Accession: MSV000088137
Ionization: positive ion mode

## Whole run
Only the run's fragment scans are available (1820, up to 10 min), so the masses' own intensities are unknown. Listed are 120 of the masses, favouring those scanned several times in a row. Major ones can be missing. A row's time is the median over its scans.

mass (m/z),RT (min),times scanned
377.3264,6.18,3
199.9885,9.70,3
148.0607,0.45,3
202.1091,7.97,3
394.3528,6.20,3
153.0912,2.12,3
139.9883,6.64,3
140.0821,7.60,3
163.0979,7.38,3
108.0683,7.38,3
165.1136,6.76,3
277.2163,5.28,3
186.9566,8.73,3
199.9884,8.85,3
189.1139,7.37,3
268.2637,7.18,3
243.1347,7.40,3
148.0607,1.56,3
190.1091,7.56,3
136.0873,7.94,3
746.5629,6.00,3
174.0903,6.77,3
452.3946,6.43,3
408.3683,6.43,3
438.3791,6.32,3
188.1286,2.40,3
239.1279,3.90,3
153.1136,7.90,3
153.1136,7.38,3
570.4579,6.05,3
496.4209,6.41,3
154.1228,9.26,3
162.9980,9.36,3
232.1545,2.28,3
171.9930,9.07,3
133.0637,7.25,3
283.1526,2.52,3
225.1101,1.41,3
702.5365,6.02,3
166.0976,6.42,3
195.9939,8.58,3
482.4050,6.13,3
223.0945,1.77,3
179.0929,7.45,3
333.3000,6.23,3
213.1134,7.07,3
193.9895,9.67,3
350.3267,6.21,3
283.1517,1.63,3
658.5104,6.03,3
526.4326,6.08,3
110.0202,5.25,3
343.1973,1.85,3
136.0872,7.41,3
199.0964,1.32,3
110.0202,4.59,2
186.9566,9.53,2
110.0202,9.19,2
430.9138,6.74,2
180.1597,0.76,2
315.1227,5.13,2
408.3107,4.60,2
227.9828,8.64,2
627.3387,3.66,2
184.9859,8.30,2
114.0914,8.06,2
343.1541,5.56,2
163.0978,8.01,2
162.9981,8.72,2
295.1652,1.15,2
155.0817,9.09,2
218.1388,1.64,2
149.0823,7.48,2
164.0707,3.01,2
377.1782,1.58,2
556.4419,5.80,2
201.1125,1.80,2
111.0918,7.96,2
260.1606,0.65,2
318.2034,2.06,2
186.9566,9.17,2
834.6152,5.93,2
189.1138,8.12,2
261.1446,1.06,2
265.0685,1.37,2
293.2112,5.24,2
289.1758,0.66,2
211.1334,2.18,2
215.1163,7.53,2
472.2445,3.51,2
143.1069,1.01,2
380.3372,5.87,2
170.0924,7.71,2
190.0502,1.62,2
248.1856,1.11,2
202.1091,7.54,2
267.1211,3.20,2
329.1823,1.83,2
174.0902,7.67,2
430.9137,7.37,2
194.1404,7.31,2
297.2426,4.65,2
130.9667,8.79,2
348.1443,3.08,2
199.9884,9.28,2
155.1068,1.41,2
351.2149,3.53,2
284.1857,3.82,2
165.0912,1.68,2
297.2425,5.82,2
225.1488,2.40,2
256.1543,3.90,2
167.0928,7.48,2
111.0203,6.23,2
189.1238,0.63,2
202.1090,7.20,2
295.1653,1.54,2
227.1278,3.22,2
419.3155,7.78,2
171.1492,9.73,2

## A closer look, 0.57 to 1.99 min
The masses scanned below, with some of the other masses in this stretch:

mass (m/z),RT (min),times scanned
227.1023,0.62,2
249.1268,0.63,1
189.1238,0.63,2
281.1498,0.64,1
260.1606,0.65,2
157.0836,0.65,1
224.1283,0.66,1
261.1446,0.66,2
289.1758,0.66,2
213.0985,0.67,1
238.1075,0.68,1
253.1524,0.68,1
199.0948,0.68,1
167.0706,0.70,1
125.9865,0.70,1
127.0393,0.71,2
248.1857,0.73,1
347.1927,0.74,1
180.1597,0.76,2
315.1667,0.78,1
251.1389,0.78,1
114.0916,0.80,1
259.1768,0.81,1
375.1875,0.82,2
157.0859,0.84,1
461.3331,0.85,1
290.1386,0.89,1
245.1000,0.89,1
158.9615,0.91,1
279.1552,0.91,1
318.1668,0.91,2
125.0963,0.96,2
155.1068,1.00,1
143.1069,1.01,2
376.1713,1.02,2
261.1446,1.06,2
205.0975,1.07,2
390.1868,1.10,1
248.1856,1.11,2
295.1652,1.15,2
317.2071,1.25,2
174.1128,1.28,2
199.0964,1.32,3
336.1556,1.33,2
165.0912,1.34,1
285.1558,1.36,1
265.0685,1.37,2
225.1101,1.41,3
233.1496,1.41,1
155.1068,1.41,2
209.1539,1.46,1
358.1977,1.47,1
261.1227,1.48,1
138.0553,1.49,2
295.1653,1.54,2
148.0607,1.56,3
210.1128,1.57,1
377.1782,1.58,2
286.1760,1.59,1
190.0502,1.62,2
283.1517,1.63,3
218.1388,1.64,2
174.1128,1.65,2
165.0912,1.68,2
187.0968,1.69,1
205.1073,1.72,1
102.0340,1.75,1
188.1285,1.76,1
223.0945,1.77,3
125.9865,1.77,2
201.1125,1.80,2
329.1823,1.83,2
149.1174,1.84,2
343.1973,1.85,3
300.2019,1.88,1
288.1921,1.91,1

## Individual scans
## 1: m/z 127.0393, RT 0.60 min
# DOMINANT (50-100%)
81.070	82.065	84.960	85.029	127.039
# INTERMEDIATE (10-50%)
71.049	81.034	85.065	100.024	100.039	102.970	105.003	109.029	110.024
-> Losses from the precursor: H2O to 109.029, C2H2O to 85.029, CH2O2 to 81.034. Small ions: 109.029 C6H5O2+, 85.029 C4H5O2+, 81.034 C5H5O+, 71.049 C4H7O+. No confident formula. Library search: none.

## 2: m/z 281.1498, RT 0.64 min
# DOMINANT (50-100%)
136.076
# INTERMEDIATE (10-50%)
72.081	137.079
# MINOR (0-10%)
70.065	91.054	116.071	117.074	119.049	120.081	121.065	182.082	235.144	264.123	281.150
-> Tentatively Val-Tyr, CC(C)C(N)C(=O)NC(Cc1ccc(O)cc1)C(=O)O or a related isomer (C14H20N2O4, [M+H]+). (p = 0.68). Class: Carboxylic acids and derivatives.
Fragment ions:
  72.081: C4H10N+
  116.071: C5H10NO2+
  119.049: C8H7O+
  136.076: C8H10NO+
  281.150: C14H21N2O4+ (precursor)
Structure candidates for C14H20N2O4 [M+H]+, most likely first:
  Val-Tyr, CC(C)C(N)C(=O)NC(Cc1ccc(O)cc1)C(=O)O: 0.22
  Tyrosyl-Valine, CC(C)C(NC(=O)C(N)Cc1ccc(O)cc1)C(=O)O: 0.05
  something else: 0.73

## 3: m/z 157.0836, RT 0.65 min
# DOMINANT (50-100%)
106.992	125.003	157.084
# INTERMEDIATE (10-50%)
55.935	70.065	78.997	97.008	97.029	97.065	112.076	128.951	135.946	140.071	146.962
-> Small ions: 112.076 C6H10NO+, 97.029 C5H5O2+. No confident formula. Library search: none.

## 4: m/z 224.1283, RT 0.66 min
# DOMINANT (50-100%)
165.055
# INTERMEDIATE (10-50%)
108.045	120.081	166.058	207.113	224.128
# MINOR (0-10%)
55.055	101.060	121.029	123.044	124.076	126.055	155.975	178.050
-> Ion C12H18NO3+, likely [M]+ of C12H18NO3; structure open. (p = 0.72).
Fragment ions:
  101.060: C5H9O2+
  108.045: C6H6NO+
  120.081: C8H10N+
  121.029: C7H5O2+
  123.044: C7H7O2+
  124.076: C7H10NO+
  165.055: C9H9O3+ (loss of C3H9N)
  224.128: C12H18NO3+ (precursor)
Structure candidates for C12H18NO3 [M]+, most likely first:
  4-Hydroxybenzoylcholine, C[N+](C)(C)CCOC(=O)c1ccc(O)cc1: 0.29
  something else: 0.71

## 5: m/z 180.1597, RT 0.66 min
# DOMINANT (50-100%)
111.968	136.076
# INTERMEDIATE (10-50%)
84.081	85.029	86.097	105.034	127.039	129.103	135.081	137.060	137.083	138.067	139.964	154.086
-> No confident formula. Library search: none.

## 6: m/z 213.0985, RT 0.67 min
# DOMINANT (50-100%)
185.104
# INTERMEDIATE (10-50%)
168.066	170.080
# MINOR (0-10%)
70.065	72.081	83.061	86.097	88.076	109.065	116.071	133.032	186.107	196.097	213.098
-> Ion C8H13N4O3+, likely [M+H]+ of C8H12N4O3; structure open. (p = 0.90).
Fragment ions:
  70.065: C4H8N+
  72.081: C4H10N+
  86.097: C5H12N+
  88.076: C4H10NO+
  116.071: C5H10NO2+ (loss of C3H3N3O)
  170.080: C6H10N4O2+•
  185.104: C7H13N4O2+ (loss of CO)
  213.098: C8H13N4O3+ (precursor)
Structure candidates for C8H12N4O3 [M+H]+, most likely first:
  CN(C=O)c1c(N)n(C)c(=O)n(C)c1=O: 0.48
  something else: 0.52

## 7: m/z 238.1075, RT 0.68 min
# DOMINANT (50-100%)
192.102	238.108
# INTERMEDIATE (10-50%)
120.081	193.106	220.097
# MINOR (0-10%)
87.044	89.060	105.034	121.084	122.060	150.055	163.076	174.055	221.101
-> Ion C12H16NO4+, likely [M+H]+ of C12H15NO4; structure open. (p = 0.91). Class: Carboxylic acids and derivatives. This scan alone may not settle the call.
Fragment ions:
  87.044: C4H7O2+
  89.060: C4H9O2+
  105.034: C7H5O+
  120.081: C8H10N+
  122.060: C7H8NO+
  150.055: C8H8NO2+ (loss of C4H8O2)
  163.076: C10H11O2+ (loss of C2H5NO2)
  174.055: C10H8NO2+
  192.102: C11H14NO2+ (loss of CH2O2)
  220.097: C12H14NO3+ (loss of H2O)
  238.108: C12H16NO4+ (precursor)

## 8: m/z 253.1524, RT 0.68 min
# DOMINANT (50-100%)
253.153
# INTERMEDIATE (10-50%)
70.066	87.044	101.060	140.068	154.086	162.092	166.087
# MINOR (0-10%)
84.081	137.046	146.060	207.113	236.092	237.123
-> Ion C11H22N2NaO3+, likely [M+Na]+ of C11H22N2O3; structure open. (p = 0.86). Class: Carboxylic acids and derivatives. This scan alone may not settle the call.
Fragment ions:
  70.066: C4H8N+
  84.081: C5H10N+
  87.044: C4H7O2+
  101.060: C5H9O2+
  140.068: C5H11NNaO2+
  154.086: C8H12NO2+
  162.092: C10H12NO+
  166.087: C9H12NO2+
  253.153: C11H22N2NaO3+ (precursor)

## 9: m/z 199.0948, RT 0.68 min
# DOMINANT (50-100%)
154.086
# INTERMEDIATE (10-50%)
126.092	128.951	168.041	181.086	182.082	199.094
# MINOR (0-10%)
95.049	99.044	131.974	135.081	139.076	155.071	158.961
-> Small ions: 155.071 C8H11O3+, 154.086 C8H12NO2+, 135.081 C9H11O+, 126.092 C7H12NO+, 99.044 C5H7O2+, 95.049 C6H7O+. No confident formula. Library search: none.

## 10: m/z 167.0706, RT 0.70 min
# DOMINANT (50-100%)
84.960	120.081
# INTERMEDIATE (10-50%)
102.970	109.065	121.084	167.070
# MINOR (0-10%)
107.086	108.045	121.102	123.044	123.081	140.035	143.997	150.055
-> Small ions: 123.081 C8H11O+, 109.065 C7H9O+, 108.045 C6H6NO+, 107.086 C8H11+. No confident formula. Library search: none.

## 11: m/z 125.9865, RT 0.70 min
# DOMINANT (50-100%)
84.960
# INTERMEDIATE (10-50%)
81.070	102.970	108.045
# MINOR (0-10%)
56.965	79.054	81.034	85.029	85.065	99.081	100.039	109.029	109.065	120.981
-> Reads as calcium adduct ion (CaC3H4NO2+). (p = 0.65)

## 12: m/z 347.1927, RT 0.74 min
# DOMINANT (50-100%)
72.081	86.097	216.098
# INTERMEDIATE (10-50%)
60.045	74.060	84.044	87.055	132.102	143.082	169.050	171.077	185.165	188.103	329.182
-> Ion C14H27N4O6+, likely [M+H]+ of C14H26N4O6; structure open. (p = 0.97).
Fragment ions:
  60.045: C2H6NO+
  72.081: C4H10N+
  74.060: C3H8NO+
  84.044: C4H6NO+
  86.097: C5H12N+
  87.055: C3H7N2O+
  132.102: C6H14NO2+
  143.082: C6H11N2O2+
  169.050: C8H9O4+
  171.077: C7H11N2O3+
  185.165: C10H21N2O+
  188.103: C7H14N3O3+
  216.098: C8H14N3O4+
  329.182: C14H25N4O5+ (loss of H2O)
Structure candidates for C14H26N4O6 [M+H]+, most likely first:
  Asn-Thr-Leu, CC(C)CC(NC(=O)C(NC(=O)C(N)CC(N)=O)C(C)O)C(=O)O: 0.13
  Asn-Thr-Ile, CCC(C)C(NC(=O)C(NC(=O)C(N)CC(N)=O)C(C)O)C(=O)O: 0.06
  something else: 0.81

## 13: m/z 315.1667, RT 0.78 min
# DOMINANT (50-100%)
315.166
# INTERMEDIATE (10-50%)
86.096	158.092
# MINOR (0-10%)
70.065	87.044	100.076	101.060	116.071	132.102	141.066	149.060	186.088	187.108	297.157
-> Composition C13H23N4O5+; not identified further. This scan alone may not settle the call. (p = 0.96).
Fragment ions:
  70.065: C4H8N+
  86.096: C5H12N+
  87.044: C4H7O2+
  100.076: C5H10NO+
  101.060: C5H9O2+
  116.071: C5H10NO2+
  132.102: C6H14NO2+
  141.066: C6H9N2O2+
  149.060: C9H9O2+
  158.092: C6H12N3O2+
  186.088: C7H12N3O3+
  187.108: C8H15N2O3+
  297.157: C13H21N4O4+ (loss of H2O)
  315.166: C13H23N4O5+ (precursor)

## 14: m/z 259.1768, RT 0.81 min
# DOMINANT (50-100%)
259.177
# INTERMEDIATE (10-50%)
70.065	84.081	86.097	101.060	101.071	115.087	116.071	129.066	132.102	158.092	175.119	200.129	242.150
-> Ion C11H23N4O3+, likely [M+H]+ of C11H22N4O3; structure open. (p = 0.93). Class: Carboxylic acids and derivatives.
Fragment ions:
  70.065: C4H8N+
  84.081: C5H10N+
  86.097: C5H12N+
  101.060: C5H9O2+
  101.071: C4H9N2O+
  115.087: C5H11N2O+
  116.071: C5H10NO2+
  129.066: C5H9N2O2+
  132.102: C6H14NO2+
  158.092: C6H12N3O2+
  175.119: C6H15N4O2+ (loss of C5H8O)
  200.129: C10H18NO3+ (loss of CH5N3)
  242.150: C11H20N3O3+ (loss of NH3)
  259.177: C11H23N4O3+ (precursor)

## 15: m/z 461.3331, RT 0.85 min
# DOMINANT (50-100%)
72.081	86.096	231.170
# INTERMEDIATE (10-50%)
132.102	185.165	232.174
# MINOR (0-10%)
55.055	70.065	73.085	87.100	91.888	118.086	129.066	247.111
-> Composition C22H45N4O6+; not identified further. (p = 0.98). Class: Carboxylic acids and derivatives.
Fragment ions:
  55.055: C4H7+
  70.065: C4H8N+
  72.081: C4H10N+
  86.096: C5H12N+
  132.102: C6H14NO2+
  185.165: C10H21N2O+
  231.170: C11H23N2O3+
  247.111: C18H15O+

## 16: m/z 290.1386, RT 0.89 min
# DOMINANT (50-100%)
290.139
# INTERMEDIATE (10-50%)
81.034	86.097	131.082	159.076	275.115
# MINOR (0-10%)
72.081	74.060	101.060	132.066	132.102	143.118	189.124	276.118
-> Best ion formula, uncertain: C16H20NO4+. (p = 0.81).
Fragment ions:
  72.081: C4H10N+
  74.060: C3H8NO+
  81.034: C5H5O+
  86.097: C5H12N+
  101.060: C5H9O2+
  132.066: C5H10NO3+
  132.102: C6H14NO2+
  275.115: C15H17NO4+•
  290.139: C16H20NO4+ (precursor)

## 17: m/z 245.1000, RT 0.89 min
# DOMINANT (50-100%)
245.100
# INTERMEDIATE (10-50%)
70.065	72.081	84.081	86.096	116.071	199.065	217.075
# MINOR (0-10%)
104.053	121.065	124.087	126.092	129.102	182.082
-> Small ions: 129.102 C6H13N2O+, 126.092 C7H12NO+, 124.087 C6H10N3+, 121.065 C8H9O+, 116.071 C5H10NO2+, 86.096 C5H12N+, 84.081 C5H10N+, 72.081 C4H10N+, 70.065 C4H8N+. Commonly read as 86.096 (leucine or isoleucine immonium), 84.081 (lysine or pipecolate immonium), 70.065 (proline immonium), though other structures fit. No confident formula. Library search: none.

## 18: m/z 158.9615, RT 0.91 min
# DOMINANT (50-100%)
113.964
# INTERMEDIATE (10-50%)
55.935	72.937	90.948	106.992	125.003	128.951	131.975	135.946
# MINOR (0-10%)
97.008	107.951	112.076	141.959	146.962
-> Likely salt cluster ion. (p = 0.80)

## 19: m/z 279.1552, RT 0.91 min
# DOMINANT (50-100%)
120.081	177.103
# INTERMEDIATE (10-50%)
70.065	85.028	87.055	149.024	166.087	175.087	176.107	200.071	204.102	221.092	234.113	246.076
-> Best ion formula, uncertain: C11H23N2O6+. Another ion of the same compound would help confirm this. (p = 0.87).
Fragment ions:
  70.065: C4H8N+
  85.028: C4H5O2+
  87.055: C3H7N2O+
  120.081: C8H10N+
  149.024: C8H5O3+
  166.087: C9H12NO2+
  175.087: C10H11N2O+
  177.103: C10H13N2O+

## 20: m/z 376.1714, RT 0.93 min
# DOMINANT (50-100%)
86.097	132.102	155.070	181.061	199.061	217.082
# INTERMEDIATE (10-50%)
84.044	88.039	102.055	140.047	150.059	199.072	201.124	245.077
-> Ion C15H26N3O8+, likely [M+H]+ of C15H25N3O8; structure open. (p = 0.98). Class: Polypeptides.
Fragment ions:
  84.044: C4H6NO+
  86.097: C5H12N+
  88.039: C3H6NO2+
  102.055: C4H8NO2+
  132.102: C6H14NO2+
  140.047: C7H8O3+•
  155.070: C8H11O3+
  181.061: C8H9N2O3+
  199.061: C9H11O5+
  199.072: C8H11N2O4+
  201.124: C9H17N2O3+
  217.082: C8H13N2O5+
  245.077: C9H13N2O6+

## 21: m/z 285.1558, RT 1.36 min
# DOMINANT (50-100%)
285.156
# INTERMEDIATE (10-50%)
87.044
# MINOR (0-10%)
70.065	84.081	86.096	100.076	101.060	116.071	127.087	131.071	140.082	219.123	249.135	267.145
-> Best ion formula, uncertain: C12H21N4O4+. (p = 0.68).
Fragment ions:
  70.065: C4H8N+
  84.081: C5H10N+
  86.096: C5H12N+
  87.044: C4H7O2+
  100.076: C5H10NO+
  101.060: C5H9O2+
  116.071: C5H10NO2+
  127.087: C6H11N2O+
  131.071: C6H11O3+
  140.082: C6H10N3O+
  249.135: C12H17N4O2+ (loss of 2 H2O)
  267.145: C12H19N4O3+ (loss of H2O)
  285.156: C12H21N4O4+ (precursor)

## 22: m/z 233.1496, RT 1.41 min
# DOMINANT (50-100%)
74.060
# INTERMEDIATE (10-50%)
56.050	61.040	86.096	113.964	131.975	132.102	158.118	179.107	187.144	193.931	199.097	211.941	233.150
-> Ion C10H21N2O4+, likely [M+H]+ of C10H20N2O4; structure open. (p = 0.94). Class: Carboxylic acids and derivatives.
Fragment ions:
  56.050: C3H6N+
  74.060: C3H8NO+
  86.096: C5H12N+
  132.102: C6H14NO2+
  158.118: C8H16NO2+ (loss of C2H5NO2)
  187.144: C9H19N2O2+ (loss of CH2O2)
  233.150: C10H21N2O4+ (precursor)

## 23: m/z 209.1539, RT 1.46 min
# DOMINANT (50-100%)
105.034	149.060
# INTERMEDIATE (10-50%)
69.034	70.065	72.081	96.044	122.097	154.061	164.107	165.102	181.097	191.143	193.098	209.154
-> Losses from the precursor: H2O to 191.143. Small ions: 165.102 C9H13N2O+, 164.107 C10H14NO+, 72.081 C4H10N+, 69.034 C4H5O+. No confident formula. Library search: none.

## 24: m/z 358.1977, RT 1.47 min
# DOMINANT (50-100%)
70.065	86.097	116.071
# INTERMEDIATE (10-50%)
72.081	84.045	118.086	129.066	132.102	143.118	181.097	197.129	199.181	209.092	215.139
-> Ion C16H28N3O6+, likely [M+H]+ of C16H27N3O6; structure open. (p = 0.97). Class: Carboxylic acids and derivatives.
Fragment ions:
  70.065: C4H8N+
  72.081: C4H10N+
  84.045: C4H6NO+
  86.097: C5H12N+
  116.071: C5H10NO2+
  118.086: C5H12NO2+
  129.066: C5H9N2O2+
  132.102: C6H14NO2+
  143.118: C7H15N2O+
  181.097: C9H13N2O2+
  197.129: C10H17N2O2+
  199.181: C11H23N2O+
  209.092: C10H13N2O3+
  215.139: C10H19N2O3+

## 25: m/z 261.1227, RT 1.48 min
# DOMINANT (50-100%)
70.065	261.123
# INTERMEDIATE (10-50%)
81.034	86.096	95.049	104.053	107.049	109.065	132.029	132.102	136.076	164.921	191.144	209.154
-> Tentatively cyclo(tyrosyl-prolyl), O=C1NC(Cc2ccc(O)cc2)C(=O)N2CCCC12 or a related isomer (C14H16N2O3, [M+H]+). This scan alone may not settle the call. (p = 0.68).
Fragment ions:
  70.065: C4H8N+
  81.034: C5H5O+
  86.096: C5H12N+
  95.049: C6H7O+
  107.049: C7H7O+
  109.065: C7H9O+
  136.076: C8H10NO+
  261.123: C14H17N2O3+ (precursor)

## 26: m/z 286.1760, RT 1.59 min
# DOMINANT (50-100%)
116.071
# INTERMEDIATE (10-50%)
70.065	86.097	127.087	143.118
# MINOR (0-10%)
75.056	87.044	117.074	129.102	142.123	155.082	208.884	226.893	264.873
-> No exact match. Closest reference: Valylproline, CC(C)C(N)C(=O)N1CCCC1C(=O)O ([M+H]+ 215.1390), shifted by +71.0371 (+C3H5NO). So [M+H]+ of C13H23N3O4. The scaffold is a hypothesis.
Fragment ions:
  70.065: C4H8N+
  86.097: C5H12N+
  116.071: C5H10NO2+
  127.087: C6H11N2O+
  129.102: C6H13N2O+
  143.118: C7H15N2O+
  155.082: C7H11N2O2+

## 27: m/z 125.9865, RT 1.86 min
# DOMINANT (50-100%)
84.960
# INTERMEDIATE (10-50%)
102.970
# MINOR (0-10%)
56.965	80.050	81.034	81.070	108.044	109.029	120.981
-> Reads as calcium adduct ion (CaC3H4NO2+). (p = 0.65)

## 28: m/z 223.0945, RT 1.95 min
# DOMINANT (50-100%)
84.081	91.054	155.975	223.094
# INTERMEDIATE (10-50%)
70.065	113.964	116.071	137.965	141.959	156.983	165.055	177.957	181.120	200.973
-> Small ions: 116.071 C5H10NO2+, 84.081 C5H10N+, 70.065 C4H8N+. Commonly read as 84.081 (lysine or pipecolate immonium), 70.065 (proline immonium), though other structures fit. No confident formula. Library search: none.

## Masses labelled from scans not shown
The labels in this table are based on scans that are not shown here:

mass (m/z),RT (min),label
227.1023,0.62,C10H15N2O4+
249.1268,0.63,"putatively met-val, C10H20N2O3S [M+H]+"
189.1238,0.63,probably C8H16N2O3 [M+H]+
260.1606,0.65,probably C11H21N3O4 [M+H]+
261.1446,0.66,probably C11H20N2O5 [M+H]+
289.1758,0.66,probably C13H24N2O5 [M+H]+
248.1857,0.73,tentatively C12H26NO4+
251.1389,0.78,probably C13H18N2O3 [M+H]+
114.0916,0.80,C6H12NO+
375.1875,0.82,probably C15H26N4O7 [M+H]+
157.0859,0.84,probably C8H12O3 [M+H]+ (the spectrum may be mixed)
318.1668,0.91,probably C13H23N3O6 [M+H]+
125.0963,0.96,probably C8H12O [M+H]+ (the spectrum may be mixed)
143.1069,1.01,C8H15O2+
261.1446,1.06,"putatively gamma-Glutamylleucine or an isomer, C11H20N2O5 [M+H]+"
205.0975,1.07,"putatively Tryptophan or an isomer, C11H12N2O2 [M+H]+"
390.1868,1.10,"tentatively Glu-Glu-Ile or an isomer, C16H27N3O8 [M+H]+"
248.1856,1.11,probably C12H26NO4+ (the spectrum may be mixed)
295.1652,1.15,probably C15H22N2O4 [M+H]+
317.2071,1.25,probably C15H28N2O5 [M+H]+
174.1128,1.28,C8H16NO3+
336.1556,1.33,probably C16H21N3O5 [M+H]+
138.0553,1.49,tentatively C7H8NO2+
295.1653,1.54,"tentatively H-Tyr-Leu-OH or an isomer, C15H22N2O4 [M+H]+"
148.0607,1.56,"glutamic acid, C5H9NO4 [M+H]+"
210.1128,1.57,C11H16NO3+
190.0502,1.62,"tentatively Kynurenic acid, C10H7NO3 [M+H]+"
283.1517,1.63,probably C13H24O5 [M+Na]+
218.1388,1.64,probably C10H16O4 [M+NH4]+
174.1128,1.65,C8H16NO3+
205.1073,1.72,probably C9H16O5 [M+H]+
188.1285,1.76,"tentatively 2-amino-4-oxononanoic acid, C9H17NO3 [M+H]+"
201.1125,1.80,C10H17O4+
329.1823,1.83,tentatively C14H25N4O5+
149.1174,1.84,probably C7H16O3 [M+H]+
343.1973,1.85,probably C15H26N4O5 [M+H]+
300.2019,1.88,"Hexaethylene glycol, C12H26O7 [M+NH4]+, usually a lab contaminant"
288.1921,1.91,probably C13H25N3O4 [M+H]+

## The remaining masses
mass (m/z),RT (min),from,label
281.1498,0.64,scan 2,"tentatively Val-Tyr or an isomer, C14H20N2O4 [M+H]+"
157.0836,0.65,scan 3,not assigned
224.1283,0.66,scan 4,probably C12H18NO3 [M]+
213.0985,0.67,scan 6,probably C8H12N4O3 [M+H]+
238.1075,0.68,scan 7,probably C12H15NO4 [M+H]+
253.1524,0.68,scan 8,probably C11H22N2O3 [M+Na]+
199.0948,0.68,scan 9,not assigned
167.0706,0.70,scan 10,not assigned
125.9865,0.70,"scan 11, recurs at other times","probably a calcium adduct ion (perhaps background, or a peak's tail)"
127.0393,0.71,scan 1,not assigned
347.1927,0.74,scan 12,probably C14H26N4O6 [M+H]+
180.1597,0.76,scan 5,not assigned
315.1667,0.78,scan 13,probably C13H23N4O5+
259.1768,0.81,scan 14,probably C11H22N4O3 [M+H]+
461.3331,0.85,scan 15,C22H45N4O6+
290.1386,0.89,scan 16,tentatively C16H20NO4+
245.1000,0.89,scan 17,not assigned
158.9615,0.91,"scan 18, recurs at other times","probably a salt cluster ion (perhaps background, or a peak's tail)"
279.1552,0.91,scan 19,tentatively C11H23N2O6+
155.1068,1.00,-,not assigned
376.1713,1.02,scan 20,probably C15H25N3O8 [M+H]+
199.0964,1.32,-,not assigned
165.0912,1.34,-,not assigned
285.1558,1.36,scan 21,tentatively C12H21N4O4+
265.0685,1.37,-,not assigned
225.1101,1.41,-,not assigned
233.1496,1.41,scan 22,probably C10H20N2O4 [M+H]+
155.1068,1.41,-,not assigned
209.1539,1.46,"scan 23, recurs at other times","not assigned (perhaps background, or a peak's tail)"
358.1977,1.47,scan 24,probably C16H27N3O6 [M+H]+
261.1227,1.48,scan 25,"tentatively cyclo(tyrosyl-prolyl) or an isomer, C14H16N2O3 [M+H]+"
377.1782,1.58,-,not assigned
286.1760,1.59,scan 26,probably C13H23N3O4 [M+H]+
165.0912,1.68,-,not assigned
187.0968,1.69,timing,probably [M+H-H2O]+ of the molecule that gives 205.1073 (C9H16O5)
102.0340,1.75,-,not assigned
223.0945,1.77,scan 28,not assigned
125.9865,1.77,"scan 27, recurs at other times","probably a calcium adduct ion (perhaps background, or a peak's tail)"

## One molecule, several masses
- At 1.72 min, 2 masses probably come from one molecule, C9H16O5: 205.1073 [M+H]+ and 187.0968 [M+H-H2O]+.